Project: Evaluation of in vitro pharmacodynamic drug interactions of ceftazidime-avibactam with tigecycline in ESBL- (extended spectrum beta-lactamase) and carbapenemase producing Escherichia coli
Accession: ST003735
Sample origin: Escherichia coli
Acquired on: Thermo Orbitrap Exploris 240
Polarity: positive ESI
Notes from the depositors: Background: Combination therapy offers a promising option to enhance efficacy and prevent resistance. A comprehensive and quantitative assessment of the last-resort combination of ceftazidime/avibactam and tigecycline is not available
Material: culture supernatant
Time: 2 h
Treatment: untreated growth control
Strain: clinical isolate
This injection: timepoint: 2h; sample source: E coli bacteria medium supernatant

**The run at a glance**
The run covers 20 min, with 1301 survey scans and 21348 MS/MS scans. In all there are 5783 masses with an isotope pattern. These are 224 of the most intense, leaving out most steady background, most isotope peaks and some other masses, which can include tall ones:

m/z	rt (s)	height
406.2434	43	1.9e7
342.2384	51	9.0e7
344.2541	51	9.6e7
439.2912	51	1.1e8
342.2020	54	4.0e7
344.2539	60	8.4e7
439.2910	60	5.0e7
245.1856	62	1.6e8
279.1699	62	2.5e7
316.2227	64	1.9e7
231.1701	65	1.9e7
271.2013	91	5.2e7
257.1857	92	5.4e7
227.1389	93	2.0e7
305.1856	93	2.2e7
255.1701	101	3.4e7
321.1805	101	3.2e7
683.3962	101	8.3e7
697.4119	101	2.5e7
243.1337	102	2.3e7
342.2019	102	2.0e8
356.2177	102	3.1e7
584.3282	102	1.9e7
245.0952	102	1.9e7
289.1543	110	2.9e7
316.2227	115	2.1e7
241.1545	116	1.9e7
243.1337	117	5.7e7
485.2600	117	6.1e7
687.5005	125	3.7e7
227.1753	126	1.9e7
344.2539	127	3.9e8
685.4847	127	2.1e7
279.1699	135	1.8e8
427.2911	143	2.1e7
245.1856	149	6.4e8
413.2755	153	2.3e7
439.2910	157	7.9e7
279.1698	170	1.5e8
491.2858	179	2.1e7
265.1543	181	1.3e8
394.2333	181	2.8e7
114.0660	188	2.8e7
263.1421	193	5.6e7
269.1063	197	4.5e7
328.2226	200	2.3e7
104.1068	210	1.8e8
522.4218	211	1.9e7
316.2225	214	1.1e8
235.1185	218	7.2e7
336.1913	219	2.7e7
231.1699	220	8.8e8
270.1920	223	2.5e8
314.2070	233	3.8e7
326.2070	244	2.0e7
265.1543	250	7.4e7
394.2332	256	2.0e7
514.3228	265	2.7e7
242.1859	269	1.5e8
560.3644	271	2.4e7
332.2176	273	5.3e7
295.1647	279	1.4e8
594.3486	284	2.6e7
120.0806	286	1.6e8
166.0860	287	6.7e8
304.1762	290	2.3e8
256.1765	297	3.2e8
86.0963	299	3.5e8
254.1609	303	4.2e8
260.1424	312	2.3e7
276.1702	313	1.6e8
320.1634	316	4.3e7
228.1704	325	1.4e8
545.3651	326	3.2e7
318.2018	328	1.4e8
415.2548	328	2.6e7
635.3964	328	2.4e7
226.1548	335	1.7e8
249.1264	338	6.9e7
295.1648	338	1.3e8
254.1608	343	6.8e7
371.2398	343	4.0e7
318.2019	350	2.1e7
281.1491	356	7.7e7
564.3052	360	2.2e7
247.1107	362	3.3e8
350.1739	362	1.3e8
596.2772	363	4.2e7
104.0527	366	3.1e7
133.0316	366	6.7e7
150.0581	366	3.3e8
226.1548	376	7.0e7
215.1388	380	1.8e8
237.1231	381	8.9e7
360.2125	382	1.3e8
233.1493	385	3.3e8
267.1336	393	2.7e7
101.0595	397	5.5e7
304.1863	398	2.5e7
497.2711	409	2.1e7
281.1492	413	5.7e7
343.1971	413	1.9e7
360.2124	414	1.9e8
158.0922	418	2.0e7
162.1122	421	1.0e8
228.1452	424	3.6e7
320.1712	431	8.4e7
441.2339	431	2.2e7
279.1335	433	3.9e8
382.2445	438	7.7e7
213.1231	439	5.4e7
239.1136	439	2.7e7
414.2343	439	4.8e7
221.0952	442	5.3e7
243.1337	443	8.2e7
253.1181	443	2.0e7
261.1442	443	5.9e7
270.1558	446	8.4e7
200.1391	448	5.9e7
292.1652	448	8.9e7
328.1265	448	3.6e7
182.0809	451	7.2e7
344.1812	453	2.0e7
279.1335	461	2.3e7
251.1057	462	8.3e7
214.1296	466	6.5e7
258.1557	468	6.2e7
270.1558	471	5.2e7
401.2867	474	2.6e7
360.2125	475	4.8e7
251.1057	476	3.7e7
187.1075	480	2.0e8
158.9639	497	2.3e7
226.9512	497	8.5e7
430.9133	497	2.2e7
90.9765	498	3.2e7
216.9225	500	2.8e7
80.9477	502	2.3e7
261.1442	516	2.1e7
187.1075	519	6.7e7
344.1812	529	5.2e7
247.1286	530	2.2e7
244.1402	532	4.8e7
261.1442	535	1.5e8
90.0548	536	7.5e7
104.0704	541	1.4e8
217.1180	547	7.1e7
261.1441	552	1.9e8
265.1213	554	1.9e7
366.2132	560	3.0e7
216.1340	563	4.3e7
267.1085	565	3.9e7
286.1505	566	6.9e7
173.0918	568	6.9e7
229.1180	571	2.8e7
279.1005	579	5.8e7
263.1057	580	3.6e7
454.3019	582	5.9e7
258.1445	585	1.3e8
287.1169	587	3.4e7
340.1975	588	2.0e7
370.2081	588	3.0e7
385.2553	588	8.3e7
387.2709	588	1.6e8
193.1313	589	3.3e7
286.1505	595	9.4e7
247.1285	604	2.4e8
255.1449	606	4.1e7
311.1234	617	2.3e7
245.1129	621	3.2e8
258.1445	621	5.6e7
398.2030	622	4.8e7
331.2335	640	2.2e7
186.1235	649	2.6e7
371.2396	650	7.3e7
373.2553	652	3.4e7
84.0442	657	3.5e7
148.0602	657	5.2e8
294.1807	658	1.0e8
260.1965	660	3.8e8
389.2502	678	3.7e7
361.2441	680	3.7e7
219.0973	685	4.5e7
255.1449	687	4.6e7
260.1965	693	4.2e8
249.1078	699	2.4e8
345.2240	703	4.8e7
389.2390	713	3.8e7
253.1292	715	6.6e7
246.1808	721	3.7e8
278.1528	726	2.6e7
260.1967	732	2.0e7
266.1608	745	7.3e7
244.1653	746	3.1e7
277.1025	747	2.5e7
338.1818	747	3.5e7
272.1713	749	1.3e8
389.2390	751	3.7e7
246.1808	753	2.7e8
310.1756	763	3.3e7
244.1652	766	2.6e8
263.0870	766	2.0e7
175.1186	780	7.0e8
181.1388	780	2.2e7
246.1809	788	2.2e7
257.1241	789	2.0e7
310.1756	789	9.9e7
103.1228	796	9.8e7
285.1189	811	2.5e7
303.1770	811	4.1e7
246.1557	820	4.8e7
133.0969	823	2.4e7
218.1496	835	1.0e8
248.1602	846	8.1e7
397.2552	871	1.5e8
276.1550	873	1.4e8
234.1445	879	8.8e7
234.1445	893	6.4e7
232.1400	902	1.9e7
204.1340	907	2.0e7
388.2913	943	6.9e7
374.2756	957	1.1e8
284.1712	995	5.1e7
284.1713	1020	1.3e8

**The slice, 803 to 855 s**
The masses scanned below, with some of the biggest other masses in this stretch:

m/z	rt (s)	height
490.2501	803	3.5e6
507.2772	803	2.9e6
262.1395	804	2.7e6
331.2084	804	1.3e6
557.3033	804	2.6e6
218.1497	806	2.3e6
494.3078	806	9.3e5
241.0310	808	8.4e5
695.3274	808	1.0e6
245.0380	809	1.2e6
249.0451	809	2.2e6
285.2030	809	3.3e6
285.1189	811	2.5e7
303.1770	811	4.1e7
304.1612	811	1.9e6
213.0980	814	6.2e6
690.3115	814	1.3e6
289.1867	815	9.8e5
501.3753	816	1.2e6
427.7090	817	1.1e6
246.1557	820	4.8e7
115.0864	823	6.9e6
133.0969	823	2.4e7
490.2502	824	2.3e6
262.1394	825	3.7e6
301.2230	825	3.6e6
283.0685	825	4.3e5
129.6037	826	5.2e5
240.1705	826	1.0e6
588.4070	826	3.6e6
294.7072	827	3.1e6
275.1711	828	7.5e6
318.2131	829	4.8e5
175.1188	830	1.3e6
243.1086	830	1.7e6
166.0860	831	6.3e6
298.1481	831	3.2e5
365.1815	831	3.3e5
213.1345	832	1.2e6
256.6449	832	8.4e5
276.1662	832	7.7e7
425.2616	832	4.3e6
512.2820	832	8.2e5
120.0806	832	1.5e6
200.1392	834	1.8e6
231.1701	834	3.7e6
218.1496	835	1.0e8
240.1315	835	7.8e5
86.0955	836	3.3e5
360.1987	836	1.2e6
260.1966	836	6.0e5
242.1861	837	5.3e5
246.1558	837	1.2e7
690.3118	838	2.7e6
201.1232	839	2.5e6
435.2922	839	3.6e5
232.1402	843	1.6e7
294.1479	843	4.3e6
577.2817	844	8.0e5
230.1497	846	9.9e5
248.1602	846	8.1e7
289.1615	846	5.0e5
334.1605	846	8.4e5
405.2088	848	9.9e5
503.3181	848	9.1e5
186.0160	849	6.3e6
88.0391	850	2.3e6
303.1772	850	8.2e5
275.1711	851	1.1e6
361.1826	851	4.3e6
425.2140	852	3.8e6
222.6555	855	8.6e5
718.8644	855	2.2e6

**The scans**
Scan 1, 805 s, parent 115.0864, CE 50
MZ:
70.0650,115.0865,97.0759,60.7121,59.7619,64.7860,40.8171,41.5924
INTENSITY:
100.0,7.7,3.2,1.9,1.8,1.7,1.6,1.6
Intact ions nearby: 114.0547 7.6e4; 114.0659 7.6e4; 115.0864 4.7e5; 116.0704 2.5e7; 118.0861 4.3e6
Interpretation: Composition C5H11N2O+; not identified further. Likely class: Carboxylic acids and derivatives.
Chance of each structure:
0.27 3-aminopiperidin-2-one, NC1CCCNC1=O as [M+H]+
0.27 Ornithine, NCCCC(N)C(=O)O as [M+H-H2O]+
0.07 prolinamide, NC(=O)C1CCCN1 as [M+H]+
0.39 other
Peaks:
70.0650 C4H8N+ (loss of CH3NO)
115.0865 C5H11N2O+ (precursor)

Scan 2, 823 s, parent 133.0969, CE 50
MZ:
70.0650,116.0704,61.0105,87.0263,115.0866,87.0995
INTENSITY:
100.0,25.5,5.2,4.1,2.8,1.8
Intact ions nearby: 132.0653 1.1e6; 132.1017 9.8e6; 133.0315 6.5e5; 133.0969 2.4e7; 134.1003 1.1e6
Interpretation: [M+H]+ of C5H12N2O2, probably Ornithine, NCCCC(N)C(=O)O. Likely class: Carboxylic acids and derivatives.
Chance of each structure for C5H12N2O2 [M+H]+:
0.83 Ornithine, NCCCC(N)C(=O)O
0.17 other
Peaks:
70.0650 C4H8N+ (loss of CH5NO2)
116.0704 C5H10NO2+ (loss of NH3)

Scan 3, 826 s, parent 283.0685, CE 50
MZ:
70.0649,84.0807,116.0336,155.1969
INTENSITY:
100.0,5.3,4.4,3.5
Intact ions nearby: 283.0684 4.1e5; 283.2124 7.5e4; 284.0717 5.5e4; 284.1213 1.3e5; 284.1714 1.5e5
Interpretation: Composition C10H16KN2O5+; not identified further. Another ion of the same compound would help confirm this.
Peaks:
70.0649 C4H8N+
84.0807 C5H10N+
116.0336 C4H6NO3+

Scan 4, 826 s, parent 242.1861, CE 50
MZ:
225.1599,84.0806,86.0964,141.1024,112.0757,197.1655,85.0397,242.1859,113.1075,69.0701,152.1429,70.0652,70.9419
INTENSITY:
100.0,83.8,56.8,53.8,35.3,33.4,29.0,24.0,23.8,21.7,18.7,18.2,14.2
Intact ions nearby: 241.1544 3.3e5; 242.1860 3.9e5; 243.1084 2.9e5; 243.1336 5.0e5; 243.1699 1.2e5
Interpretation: Likely formula C12H23N3O2 ([M+H]+, ion C12H24N3O2+).
Chance of each structure for C12H23N3O2 [M+H]+:
0.34 3-(4-aminobutyl)-6-(2-methylpropyl)piperazine-2,5-dione, CC(C)CC1NC(=O)C(CCCCN)NC1=O
0.12 3-(4-aminobutyl)-6-[(2S)-butan-2-yl]piperazine-2,5-dione, CCC(C)C1NC(=O)C(CCCCN)NC1=O (in silico)
0.54 other
Peaks:
69.0701 C5H9+
70.0652 C4H8N+
84.0806 C5H10N+
85.0397 C3H5N2O+
86.0964 C5H12N+
112.0757 C6H10NO+
113.1075 C6H13N2+
141.1024 C7H13N2O+
152.1429 C10H18N+ (loss of C2H6N2O2)
197.1655 C11H21N2O+ (loss of CH3NO)
225.1599 C12H21N2O2+ (loss of NH3)
242.1859 C12H24N3O2+ (precursor)

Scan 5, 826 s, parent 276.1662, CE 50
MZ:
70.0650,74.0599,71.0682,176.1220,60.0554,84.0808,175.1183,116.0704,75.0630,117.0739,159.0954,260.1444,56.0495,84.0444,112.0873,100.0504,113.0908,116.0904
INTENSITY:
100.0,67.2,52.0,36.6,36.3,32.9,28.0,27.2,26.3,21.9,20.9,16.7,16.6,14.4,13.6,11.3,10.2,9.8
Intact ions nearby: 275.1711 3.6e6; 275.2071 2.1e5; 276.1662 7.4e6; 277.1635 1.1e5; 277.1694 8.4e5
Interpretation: Likely formula C10H21N5O4 ([M+H]+, ion C10H22N5O4+). Likely class: Carboxylic acids and derivatives.
Peaks:
56.0495 C3H6N+
70.0650 C4H8N+
74.0599 C3H8NO+
84.0444 C4H6NO+
84.0808 C5H10N+
100.0504 C3H6N3O+
112.0873 C5H10N3+
116.0704 C5H10NO2+
175.1183 C6H15N4O2+

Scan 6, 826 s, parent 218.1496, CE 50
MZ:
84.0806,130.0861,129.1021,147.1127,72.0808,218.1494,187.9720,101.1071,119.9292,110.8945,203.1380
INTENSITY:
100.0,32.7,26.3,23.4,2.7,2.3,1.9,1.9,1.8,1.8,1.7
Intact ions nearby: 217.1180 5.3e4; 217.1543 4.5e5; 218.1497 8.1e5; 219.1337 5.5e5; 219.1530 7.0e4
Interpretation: Composition C9H20N3O3+; not identified further. Likely class: Carboxylic acids and derivatives.
Peaks:
84.0806 C5H10N+
129.1021 C6H13N2O+ (loss of C3H7NO2)
130.0861 C6H12NO2+ (loss of C3H8N2O)
147.1127 C6H15N2O2+ (loss of C3H5NO)
218.1494 C9H20N3O3+ (precursor)

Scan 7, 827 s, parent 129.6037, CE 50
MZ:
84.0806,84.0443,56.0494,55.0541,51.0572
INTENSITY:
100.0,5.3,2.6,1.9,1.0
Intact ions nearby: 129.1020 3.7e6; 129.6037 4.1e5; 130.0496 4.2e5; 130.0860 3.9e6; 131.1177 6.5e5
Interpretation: No annotation. The spectrum may be mixed.

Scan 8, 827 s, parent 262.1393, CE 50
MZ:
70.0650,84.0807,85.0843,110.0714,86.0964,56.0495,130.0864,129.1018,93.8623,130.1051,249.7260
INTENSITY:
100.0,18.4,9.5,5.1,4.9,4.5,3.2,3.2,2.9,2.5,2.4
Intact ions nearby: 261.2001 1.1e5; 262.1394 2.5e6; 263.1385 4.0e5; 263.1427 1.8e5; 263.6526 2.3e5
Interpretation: Likely formula C10H19N3O5 ([M+H]+, ion C10H20N3O5+).
Chance of each structure for C10H19N3O5 [M+H]+:
0.06 N5-((S)-4-Amino-1-carboxybutyl)-glutamine, NCCCC(NC(=O)CCC(N)C(=O)O)C(=O)O
0.04 NC(CCCNC(=O)CCC(N)C(=O)O)C(=O)O
0.90 other
Peaks:
56.0495 C3H6N+
70.0650 C4H8N+
84.0807 C5H10N+
86.0964 C5H12N+
110.0714 C5H8N3+

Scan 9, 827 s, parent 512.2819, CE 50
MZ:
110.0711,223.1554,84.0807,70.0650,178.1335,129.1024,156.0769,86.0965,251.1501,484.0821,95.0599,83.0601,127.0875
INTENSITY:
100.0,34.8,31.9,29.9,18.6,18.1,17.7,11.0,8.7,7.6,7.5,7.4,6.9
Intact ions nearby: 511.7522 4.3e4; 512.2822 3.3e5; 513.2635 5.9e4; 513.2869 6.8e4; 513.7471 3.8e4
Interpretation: Likely formula C22H37N7O7 ([M+H]+, ion C22H38N7O7+). Likely class: Polypeptides.
Chance of each structure for C22H37N7O7 [M+H]+:
0.06 CCC(C)C(NC(=O)C(N)Cc1cnc[nH]1)C(=O)NC(CCCCN)C(=O)NC(CC(=O)O)C(=O)O (in silico)
0.04 CC(C)CC(NC(=O)C(N)Cc1cnc[nH]1)C(=O)NC(CCCCN)C(=O)NC(CC(=O)O)C(=O)O (in silico)
0.90 other
Peaks:
70.0650 C4H8N+
83.0601 C4H7N2+
84.0807 C5H10N+
86.0965 C5H12N+
95.0599 C5H7N2+
110.0711 C5H8N3+
129.1024 C6H13N2O+
156.0769 C6H10N3O2+
178.1335 C10H16N3+
223.1554 C11H19N4O+
251.1501 C12H19N4O2+

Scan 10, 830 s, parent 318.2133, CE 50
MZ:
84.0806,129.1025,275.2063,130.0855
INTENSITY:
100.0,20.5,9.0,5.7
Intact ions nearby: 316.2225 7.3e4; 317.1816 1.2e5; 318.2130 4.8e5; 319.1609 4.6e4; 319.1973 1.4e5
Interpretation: Composition C13H28N5O4+; not identified further. Another ion of the same compound would help confirm this.
Peaks:
84.0806 C5H10N+
129.1025 C6H13N2O+
130.0855 C6H12NO2+

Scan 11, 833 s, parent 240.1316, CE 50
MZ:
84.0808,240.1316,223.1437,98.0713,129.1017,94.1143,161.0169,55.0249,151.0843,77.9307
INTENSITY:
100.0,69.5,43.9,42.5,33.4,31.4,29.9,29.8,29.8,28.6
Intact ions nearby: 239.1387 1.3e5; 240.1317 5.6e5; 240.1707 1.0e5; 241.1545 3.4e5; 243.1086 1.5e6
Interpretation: [M+Na]+ of C9H19N3O3; a weak lead is lysyl-alanine, CC(NC(=O)C(N)CCCCN)C(=O)O or something close to it. Likely class: Carboxylic acids and derivatives. Another ion of the same compound would help confirm this.
Peaks:
84.0808 C5H10N+
98.0713 C4H8N3+
129.1017 C6H13N2O+
151.0843 C6H12N2NaO+ (loss of C3H7NO2)
240.1316 C9H19N3NaO3+ (precursor)

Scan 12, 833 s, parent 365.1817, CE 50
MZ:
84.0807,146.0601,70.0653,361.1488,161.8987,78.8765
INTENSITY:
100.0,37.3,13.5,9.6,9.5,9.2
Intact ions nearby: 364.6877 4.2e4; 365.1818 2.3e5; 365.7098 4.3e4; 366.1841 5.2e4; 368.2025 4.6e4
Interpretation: Candidate ion formulas, none certain: C17H25N4O5+, score 0.54. If right, neutral C17H24N4O5, [M+H]+. Assuming C17H25N4O5+: assigned ions: 146.0601 C9H8NO+, 84.0807 C5H10N+, 70.0653 C4H8N+.

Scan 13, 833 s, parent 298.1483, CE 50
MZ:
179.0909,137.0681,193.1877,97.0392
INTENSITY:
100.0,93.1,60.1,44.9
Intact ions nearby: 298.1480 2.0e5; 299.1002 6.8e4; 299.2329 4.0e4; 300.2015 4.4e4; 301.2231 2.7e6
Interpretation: Comes out with scan 5, and the two masses fit one molecule, C10H21N5O4, as [M+H]+ there and [M+Na]+ here. The ion is then C10H21N5NaO4+.
Peaks:
97.0392 C4H5N2O+
137.0681 C5H10N2NaO+
179.0909 C6H12N4NaO+

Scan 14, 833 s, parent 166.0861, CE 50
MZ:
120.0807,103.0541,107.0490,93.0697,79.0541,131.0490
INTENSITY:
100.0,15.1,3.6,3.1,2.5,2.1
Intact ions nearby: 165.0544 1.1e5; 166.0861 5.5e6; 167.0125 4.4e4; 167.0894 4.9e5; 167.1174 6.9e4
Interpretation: Level 2: Phenylalanine | C9H11NO2 | [M+H]+ | NC(Cc1ccccc1)C(=O)O. (Organic acids and derivatives > Carboxylic acids and derivatives).
Peaks:
79.0541 C6H7+ (loss of C3H5NO2)
93.0697 C7H9+ (loss of C2H3NO2)
103.0541 C8H7+ (loss of CH5NO2)
107.0490 C7H7O+ (loss of C2H5NO)
120.0807 C8H10N+ (loss of CH2O2)
131.0490 C9H7O+ (loss of H2O + NH3)

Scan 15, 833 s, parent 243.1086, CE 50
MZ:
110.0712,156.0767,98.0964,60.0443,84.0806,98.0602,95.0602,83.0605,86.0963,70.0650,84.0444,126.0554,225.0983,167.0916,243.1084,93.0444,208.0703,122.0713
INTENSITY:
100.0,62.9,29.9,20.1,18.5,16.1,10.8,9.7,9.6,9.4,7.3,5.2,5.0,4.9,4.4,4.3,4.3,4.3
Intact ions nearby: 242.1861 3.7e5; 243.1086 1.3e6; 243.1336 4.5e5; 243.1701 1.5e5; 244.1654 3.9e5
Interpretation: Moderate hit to Ser-His, NC(CO)C(=O)NC(Cc1cnc[nH]1)C(=O)O; C9H14N4O4 as [M+H]+. The formula is firmer than the structure. Compound class: Organic acids and derivatives / Carboxylic acids and derivatives.
Peaks:
60.0443 C2H6NO+
83.0605 C4H7N2+
93.0444 C5H5N2+
95.0602 C5H7N2+
110.0712 C5H8N3+
122.0713 C6H8N3+
156.0767 C6H10N3O2+ (loss of C3H5NO2)
167.0916 C7H11N4O+ (loss of C2H4O3)
225.0983 C9H13N4O3+ (loss of H2O)
243.1084 C9H15N4O4+ (precursor)

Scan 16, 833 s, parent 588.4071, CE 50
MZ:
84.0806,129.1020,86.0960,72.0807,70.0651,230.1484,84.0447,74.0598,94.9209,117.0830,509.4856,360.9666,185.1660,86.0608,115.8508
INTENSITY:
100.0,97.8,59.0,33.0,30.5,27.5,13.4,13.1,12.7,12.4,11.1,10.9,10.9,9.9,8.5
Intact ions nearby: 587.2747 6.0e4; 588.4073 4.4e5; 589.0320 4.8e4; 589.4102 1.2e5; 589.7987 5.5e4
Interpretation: Likely formula C27H53N7O7 ([M+H]+, ion C27H54N7O7+). Likely class: Polypeptides.
Chance of each structure for C27H53N7O7 [M+H]+:
0.15 CCC(C)C(NC(=O)C(N)C(C)C)C(=O)NC(C(=O)NC(CCCCN)C(=O)NC(CCCCN)C(=O)O)C(C)O (in silico)
0.85 other
Peaks:
70.0651 C4H8N+
72.0807 C4H10N+
74.0598 C3H8NO+
84.0447 C4H6NO+
84.0806 C5H10N+
86.0608 C4H8NO+
86.0960 C5H12N+
129.1020 C6H13N2O+

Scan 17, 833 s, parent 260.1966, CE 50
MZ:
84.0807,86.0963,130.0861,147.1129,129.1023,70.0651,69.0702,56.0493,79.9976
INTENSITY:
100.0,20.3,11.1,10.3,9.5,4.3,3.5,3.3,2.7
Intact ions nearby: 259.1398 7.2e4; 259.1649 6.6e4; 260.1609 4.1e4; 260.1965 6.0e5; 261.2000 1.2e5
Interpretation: Likely formula C12H25N3O3 ([M+H]+, ion C12H26N3O3+). Likely class: Carboxylic acids and derivatives.
Peaks:
70.0651 C4H8N+
84.0807 C5H10N+
86.0963 C5H12N+
129.1023 C6H13N2O+
130.0861 C6H12NO2+
147.1129 C6H15N2O2+

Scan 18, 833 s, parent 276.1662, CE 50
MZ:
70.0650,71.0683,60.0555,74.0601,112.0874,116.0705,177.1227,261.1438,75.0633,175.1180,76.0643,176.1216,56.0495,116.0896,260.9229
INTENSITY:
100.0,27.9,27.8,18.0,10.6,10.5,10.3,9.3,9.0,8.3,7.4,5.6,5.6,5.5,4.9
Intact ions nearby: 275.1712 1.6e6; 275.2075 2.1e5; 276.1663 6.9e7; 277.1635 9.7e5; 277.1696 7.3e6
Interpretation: Likely formula C10H21N5O4 ([M+H]+, ion C10H22N5O4+). Likely class: Carboxylic acids and derivatives.
Chance of each structure for C10H21N5O4 [M+H]+:
0.10 CC(O)C(N)C(=O)NC(CCCN=C(N)N)C(=O)O
0.06 Arginylthreonine, CC(O)C(NC(=O)C(N)CCCNC(=N)N)C(=O)O
0.84 other
Peaks:
56.0495 C3H6N+
70.0650 C4H8N+
74.0601 C3H8NO+
112.0874 C5H10N3+
116.0705 C5H10NO2+
175.1180 C6H15N4O2+
177.1227 C7H17N2O3+ (loss of C3H5N3O)

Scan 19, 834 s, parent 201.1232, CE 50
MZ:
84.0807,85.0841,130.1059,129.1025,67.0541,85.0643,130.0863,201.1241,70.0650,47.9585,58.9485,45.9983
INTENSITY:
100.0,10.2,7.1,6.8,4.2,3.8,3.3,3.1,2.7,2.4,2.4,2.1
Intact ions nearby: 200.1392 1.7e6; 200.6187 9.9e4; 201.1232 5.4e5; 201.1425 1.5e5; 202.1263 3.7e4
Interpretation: Composition C9H17N2O3+; not identified further. Likely class: Carboxylic acids and derivatives. May be an in-source fragment.
Peaks:
67.0541 C5H7+
84.0807 C5H10N+
129.1025 C6H13N2O+ (loss of C3H4O2)
201.1241 C9H17N2O3+ (precursor)

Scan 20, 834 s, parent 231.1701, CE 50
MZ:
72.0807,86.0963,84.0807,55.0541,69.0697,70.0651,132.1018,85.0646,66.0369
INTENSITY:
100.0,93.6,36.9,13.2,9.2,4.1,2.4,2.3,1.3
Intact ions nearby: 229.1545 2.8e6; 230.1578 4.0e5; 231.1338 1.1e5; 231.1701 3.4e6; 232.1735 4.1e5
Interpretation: [M+H]+ of C11H22N2O3. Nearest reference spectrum ValylIsoleucine, CCC(C)C(NC(=O)C(N)C(C)C)C(=O)O; the fit is partial, so an isomer is as likely. Class: Carboxylic acids and derivatives.
Peaks:
55.0541 C4H7+
70.0651 C4H8N+
72.0807 C4H10N+
84.0807 C5H10N+
86.0963 C5H12N+
132.1018 C6H14NO2+ (loss of C5H9NO)

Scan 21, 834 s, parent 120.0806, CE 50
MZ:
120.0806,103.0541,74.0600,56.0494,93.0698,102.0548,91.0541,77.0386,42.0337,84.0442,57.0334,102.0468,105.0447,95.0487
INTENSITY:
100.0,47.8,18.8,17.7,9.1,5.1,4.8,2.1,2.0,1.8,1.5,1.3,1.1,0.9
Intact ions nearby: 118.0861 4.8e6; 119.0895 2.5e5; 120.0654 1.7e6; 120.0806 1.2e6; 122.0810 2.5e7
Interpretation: Composition C8H10N+; not identified further. May be an in-source fragment.
Peaks:
42.0337 C2H4N+ (loss of C6H6)
56.0494 C3H6N+ (loss of C5H4)
77.0386 C6H5+ (loss of C2H5N)
91.0541 C7H7+ (loss of CH3N)
93.0698 C7H9+ (loss of HCN)
103.0541 C8H7+ (loss of NH3)
120.0806 C8H10N+ (precursor)

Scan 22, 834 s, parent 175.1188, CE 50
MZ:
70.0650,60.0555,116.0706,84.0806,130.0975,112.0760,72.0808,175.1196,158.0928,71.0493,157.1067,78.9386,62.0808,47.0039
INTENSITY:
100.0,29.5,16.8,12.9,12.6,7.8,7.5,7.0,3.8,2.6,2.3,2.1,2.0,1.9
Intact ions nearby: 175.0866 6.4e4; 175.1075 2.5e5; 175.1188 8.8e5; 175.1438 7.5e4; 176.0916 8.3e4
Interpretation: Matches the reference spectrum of Arginine. Formula C6H14N4O2, ion [M+H]+, structure N=C(N)NCCCC(N)C(=O)O. Compound class: Organic acids and derivatives > Carboxylic acids and derivatives.
Peaks:
70.0650 C4H8N+
71.0493 C4H7O+
72.0808 C4H10N+
116.0706 C5H10NO2+ from *CCCC(N)C(=O)O
130.0975 C5H12N3O+ (loss of CH3NO)
158.0928 C6H12N3O2+ (loss of NH3)
175.1196 C6H15N4O2+ (precursor)

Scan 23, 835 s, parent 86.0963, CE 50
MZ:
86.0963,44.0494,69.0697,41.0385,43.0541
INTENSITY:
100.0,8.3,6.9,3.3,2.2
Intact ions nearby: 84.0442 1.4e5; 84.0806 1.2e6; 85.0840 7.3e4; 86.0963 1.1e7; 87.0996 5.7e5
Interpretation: Composition C5H12N+; not identified further. May be an in-source fragment.
Peaks:
41.0385 C3H5+ (loss of C2H7N)
43.0541 C3H7+ (loss of C2H5N)
44.0494 C2H6N+ (loss of C3H6)
69.0697 C5H9+ (loss of NH3)
86.0963 C5H12N+ (precursor)

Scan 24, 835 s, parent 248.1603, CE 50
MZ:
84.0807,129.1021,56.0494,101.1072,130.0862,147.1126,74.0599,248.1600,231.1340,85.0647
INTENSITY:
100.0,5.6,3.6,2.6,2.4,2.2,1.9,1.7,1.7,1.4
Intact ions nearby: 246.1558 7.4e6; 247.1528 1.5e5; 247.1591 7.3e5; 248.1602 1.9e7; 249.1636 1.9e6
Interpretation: Likely formula C10H21N3O4 ([M+H]+, ion C10H22N3O4+). Likely class: Carboxylic acids and derivatives.
Chance of each structure for C10H21N3O4 [M+H]+:
0.29 Lysyl threonine, CC(O)C(NC(=O)C(N)CCCCN)C(=O)O
0.05 Thr-Lys, CC(O)C(N)C(=O)NC(CCCCN)C(=O)O
0.66 other
Peaks:
84.0807 C5H10N+
129.1021 C6H13N2O+
248.1600 C10H22N3O4+ (precursor)

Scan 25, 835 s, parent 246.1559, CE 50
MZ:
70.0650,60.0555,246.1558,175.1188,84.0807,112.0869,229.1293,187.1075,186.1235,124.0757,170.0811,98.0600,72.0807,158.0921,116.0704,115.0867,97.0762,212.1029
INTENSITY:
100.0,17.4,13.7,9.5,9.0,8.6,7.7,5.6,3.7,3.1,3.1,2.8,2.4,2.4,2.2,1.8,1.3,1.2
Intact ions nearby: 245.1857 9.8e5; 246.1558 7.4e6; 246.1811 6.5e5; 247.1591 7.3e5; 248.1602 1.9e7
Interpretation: Level 3: related to the [M+H]+ ion of 2-(2-amino-5-carbamimidamidopentanamido)-3-methylpentanoic acid, CCC(C)C(NC(=O)C(N)CCCN=C(N)N)C(=O)O, with -C3H6 (-42.0470 Da). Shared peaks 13, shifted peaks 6. Ion C9H20N5O3+, neutral C9H19N5O3. The link is tentative.
Peaks:
70.0650 C4H8N+
72.0807 C4H10N+
84.0807 C5H10N+
97.0762 C5H9N2+
98.0600 C5H8NO+
112.0869 C5H10N3+
115.0867 C5H11N2O+
116.0704 C5H10NO2+
158.0921 C6H12N3O2+ (loss of C3H8N2O)
175.1188 C6H15N4O2+ (loss of C3H5NO)
186.1235 C8H16N3O2+ (loss of CH4N2O)
187.1075 C8H15N2O3+ (loss of CH5N3)
229.1293 C9H17N4O3+ (loss of NH3)
246.1558 C9H20N5O3+ (precursor)

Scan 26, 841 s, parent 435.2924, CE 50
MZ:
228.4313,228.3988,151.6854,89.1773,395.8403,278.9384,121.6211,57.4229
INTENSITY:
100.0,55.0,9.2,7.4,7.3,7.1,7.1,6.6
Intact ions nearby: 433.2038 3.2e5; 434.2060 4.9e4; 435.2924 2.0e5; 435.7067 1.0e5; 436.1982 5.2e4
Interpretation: Tentative composition C18H39N6O6+. Another ion of the same compound would help confirm this. Much of the strong signal is not assigned to this ion.

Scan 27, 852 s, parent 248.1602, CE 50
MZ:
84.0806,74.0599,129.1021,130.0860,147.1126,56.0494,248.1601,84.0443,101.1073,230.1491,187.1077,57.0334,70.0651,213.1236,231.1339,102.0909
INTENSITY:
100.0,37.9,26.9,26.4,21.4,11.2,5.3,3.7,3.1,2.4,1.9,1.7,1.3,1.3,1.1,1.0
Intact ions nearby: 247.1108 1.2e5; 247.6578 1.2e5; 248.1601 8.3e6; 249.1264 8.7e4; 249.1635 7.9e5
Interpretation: [M+H]+ of C10H21N3O4; probably Thr-Lys, CC(O)C(N)C(=O)NC(CCCCN)C(=O)O or a near isomer. Likely class: Carboxylic acids and derivatives.
Peaks:
56.0494 C3H6N+
74.0599 C3H8NO+
84.0806 C5H10N+
129.1021 C6H13N2O+
130.0860 C6H12NO2+
147.1126 C6H15N2O2+
248.1601 C10H22N3O4+ (precursor)

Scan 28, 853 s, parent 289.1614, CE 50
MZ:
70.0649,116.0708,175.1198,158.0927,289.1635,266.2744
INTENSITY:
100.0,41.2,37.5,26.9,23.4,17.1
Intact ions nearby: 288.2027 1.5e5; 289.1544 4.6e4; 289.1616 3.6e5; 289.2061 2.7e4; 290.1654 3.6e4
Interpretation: Likely formula C10H20N6O4 ([M+H]+, ion C10H21N6O4+). Likely class: Carboxylic acids and derivatives. A better scan would help confirm this.
Chance of each structure for C10H20N6O4 [M+H]+:
0.27 NC(=O)CC(N)C(=O)OC(=O)C(N)CCCN=C(N)N
0.73 other
Peaks:
70.0649 C4H8N+
116.0708 C5H10NO2+
158.0927 C6H12N3O2+
289.1635 C10H21N6O4+ (precursor)

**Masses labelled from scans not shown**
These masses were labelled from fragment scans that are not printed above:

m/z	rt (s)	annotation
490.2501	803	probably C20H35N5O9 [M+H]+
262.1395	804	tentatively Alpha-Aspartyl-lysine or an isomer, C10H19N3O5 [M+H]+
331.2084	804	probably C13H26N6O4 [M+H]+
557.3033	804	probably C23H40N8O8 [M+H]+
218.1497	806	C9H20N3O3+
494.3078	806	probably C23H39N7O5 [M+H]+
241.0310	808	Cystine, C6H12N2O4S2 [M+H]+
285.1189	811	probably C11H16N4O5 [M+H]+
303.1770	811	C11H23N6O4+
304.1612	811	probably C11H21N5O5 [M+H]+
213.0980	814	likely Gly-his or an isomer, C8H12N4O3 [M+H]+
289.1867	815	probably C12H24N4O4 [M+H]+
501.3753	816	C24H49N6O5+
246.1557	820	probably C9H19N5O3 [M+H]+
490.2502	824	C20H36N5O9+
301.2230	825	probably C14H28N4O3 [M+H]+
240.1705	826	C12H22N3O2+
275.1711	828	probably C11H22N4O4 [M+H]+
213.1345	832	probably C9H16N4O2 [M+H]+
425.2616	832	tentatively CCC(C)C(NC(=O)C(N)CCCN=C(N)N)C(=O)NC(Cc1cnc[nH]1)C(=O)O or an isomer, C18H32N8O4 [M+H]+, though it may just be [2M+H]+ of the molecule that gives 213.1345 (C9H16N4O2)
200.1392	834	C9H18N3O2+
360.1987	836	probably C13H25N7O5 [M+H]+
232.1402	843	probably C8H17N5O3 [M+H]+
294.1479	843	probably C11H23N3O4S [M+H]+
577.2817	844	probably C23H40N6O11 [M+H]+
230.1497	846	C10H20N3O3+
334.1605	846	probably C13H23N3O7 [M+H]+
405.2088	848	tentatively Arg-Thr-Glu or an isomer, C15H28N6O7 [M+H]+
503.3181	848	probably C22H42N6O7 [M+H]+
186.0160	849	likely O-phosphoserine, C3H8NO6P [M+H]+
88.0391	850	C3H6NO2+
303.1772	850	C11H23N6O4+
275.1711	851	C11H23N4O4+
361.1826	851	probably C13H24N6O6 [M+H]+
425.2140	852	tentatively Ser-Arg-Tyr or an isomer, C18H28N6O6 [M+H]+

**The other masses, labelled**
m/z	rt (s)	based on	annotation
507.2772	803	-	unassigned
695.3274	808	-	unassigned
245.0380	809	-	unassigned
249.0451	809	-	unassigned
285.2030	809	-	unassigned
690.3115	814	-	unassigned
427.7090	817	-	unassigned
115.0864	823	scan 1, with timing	probably [M+H-H2O]+ of the molecule that gives 133.0969 (likely Ornithine)
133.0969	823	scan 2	likely Ornithine, C5H12N2O2 [M+H]+
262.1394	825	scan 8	probably C10H19N3O5 [M+H]+
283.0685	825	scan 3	probably C10H16KN2O5+
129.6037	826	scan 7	unassigned
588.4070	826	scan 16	probably C27H53N7O7 [M+H]+
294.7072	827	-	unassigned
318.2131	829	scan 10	probably C13H28N5O4+
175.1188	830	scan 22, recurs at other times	putatively Arginine, C6H14N4O2 [M+H]+ (perhaps background, or a peak's tail)
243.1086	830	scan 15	tentatively Ser-His or an isomer, C9H14N4O4 [M+H]+
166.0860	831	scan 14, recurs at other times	putatively Phenylalanine, C9H11NO2 [M+H]+ (perhaps background, or a peak's tail)
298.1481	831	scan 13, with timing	probably [M+Na]+ of the molecule that gives 276.1662 (C10H21N5O4)
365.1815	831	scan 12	unassigned
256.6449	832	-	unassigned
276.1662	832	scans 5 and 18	probably C10H21N5O4 [M+H]+
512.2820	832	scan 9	probably C22H37N7O7 [M+H]+
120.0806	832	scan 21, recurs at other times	C8H10N+ (perhaps background, or a peak's tail)
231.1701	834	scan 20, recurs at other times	tentatively ValylIsoleucine or an isomer, C11H22N2O3 [M+H]+ (perhaps background, or a peak's tail)
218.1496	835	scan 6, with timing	probably [M+H]+ of the molecule that gives 240.1315 (tentatively lysyl-alanine or an isomer)
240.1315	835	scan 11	tentatively lysyl-alanine or an isomer, C9H19N3O3 [M+Na]+
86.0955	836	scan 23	C5H12N+
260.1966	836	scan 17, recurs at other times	probably C12H25N3O3 [M+H]+ (perhaps background, or a peak's tail)
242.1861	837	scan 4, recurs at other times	probably C12H23N3O2 [M+H]+ (perhaps background, or a peak's tail)
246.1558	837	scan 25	probably C9H19N5O3 [M+H]+
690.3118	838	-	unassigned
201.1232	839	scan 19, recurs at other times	C9H17N2O3+ (perhaps background, or a peak's tail)
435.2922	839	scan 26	tentatively C18H39N6O6+ (the spectrum may be mixed)
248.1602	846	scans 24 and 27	likely Thr-Lys or an isomer, C10H21N3O4 [M+H]+
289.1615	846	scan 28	probably C10H20N6O4 [M+H]+
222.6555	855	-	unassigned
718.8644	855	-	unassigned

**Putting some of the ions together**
- At 823 s, 2 masses probably come from one molecule, likely Ornithine (C5H12N2O2): 133.0969 [M+H]+ and 115.0864 [M+H-H2O]+.
- At 832 s, 2 masses probably come from one molecule, C10H21N5O4: 276.1662 [M+H]+ and 298.1481 [M+Na]+.
- At 835 s, 2 masses probably come from one molecule, tentatively lysyl-alanine or an isomer (C9H19N3O3): 240.1315 [M+Na]+ and 218.1496 [M+H]+.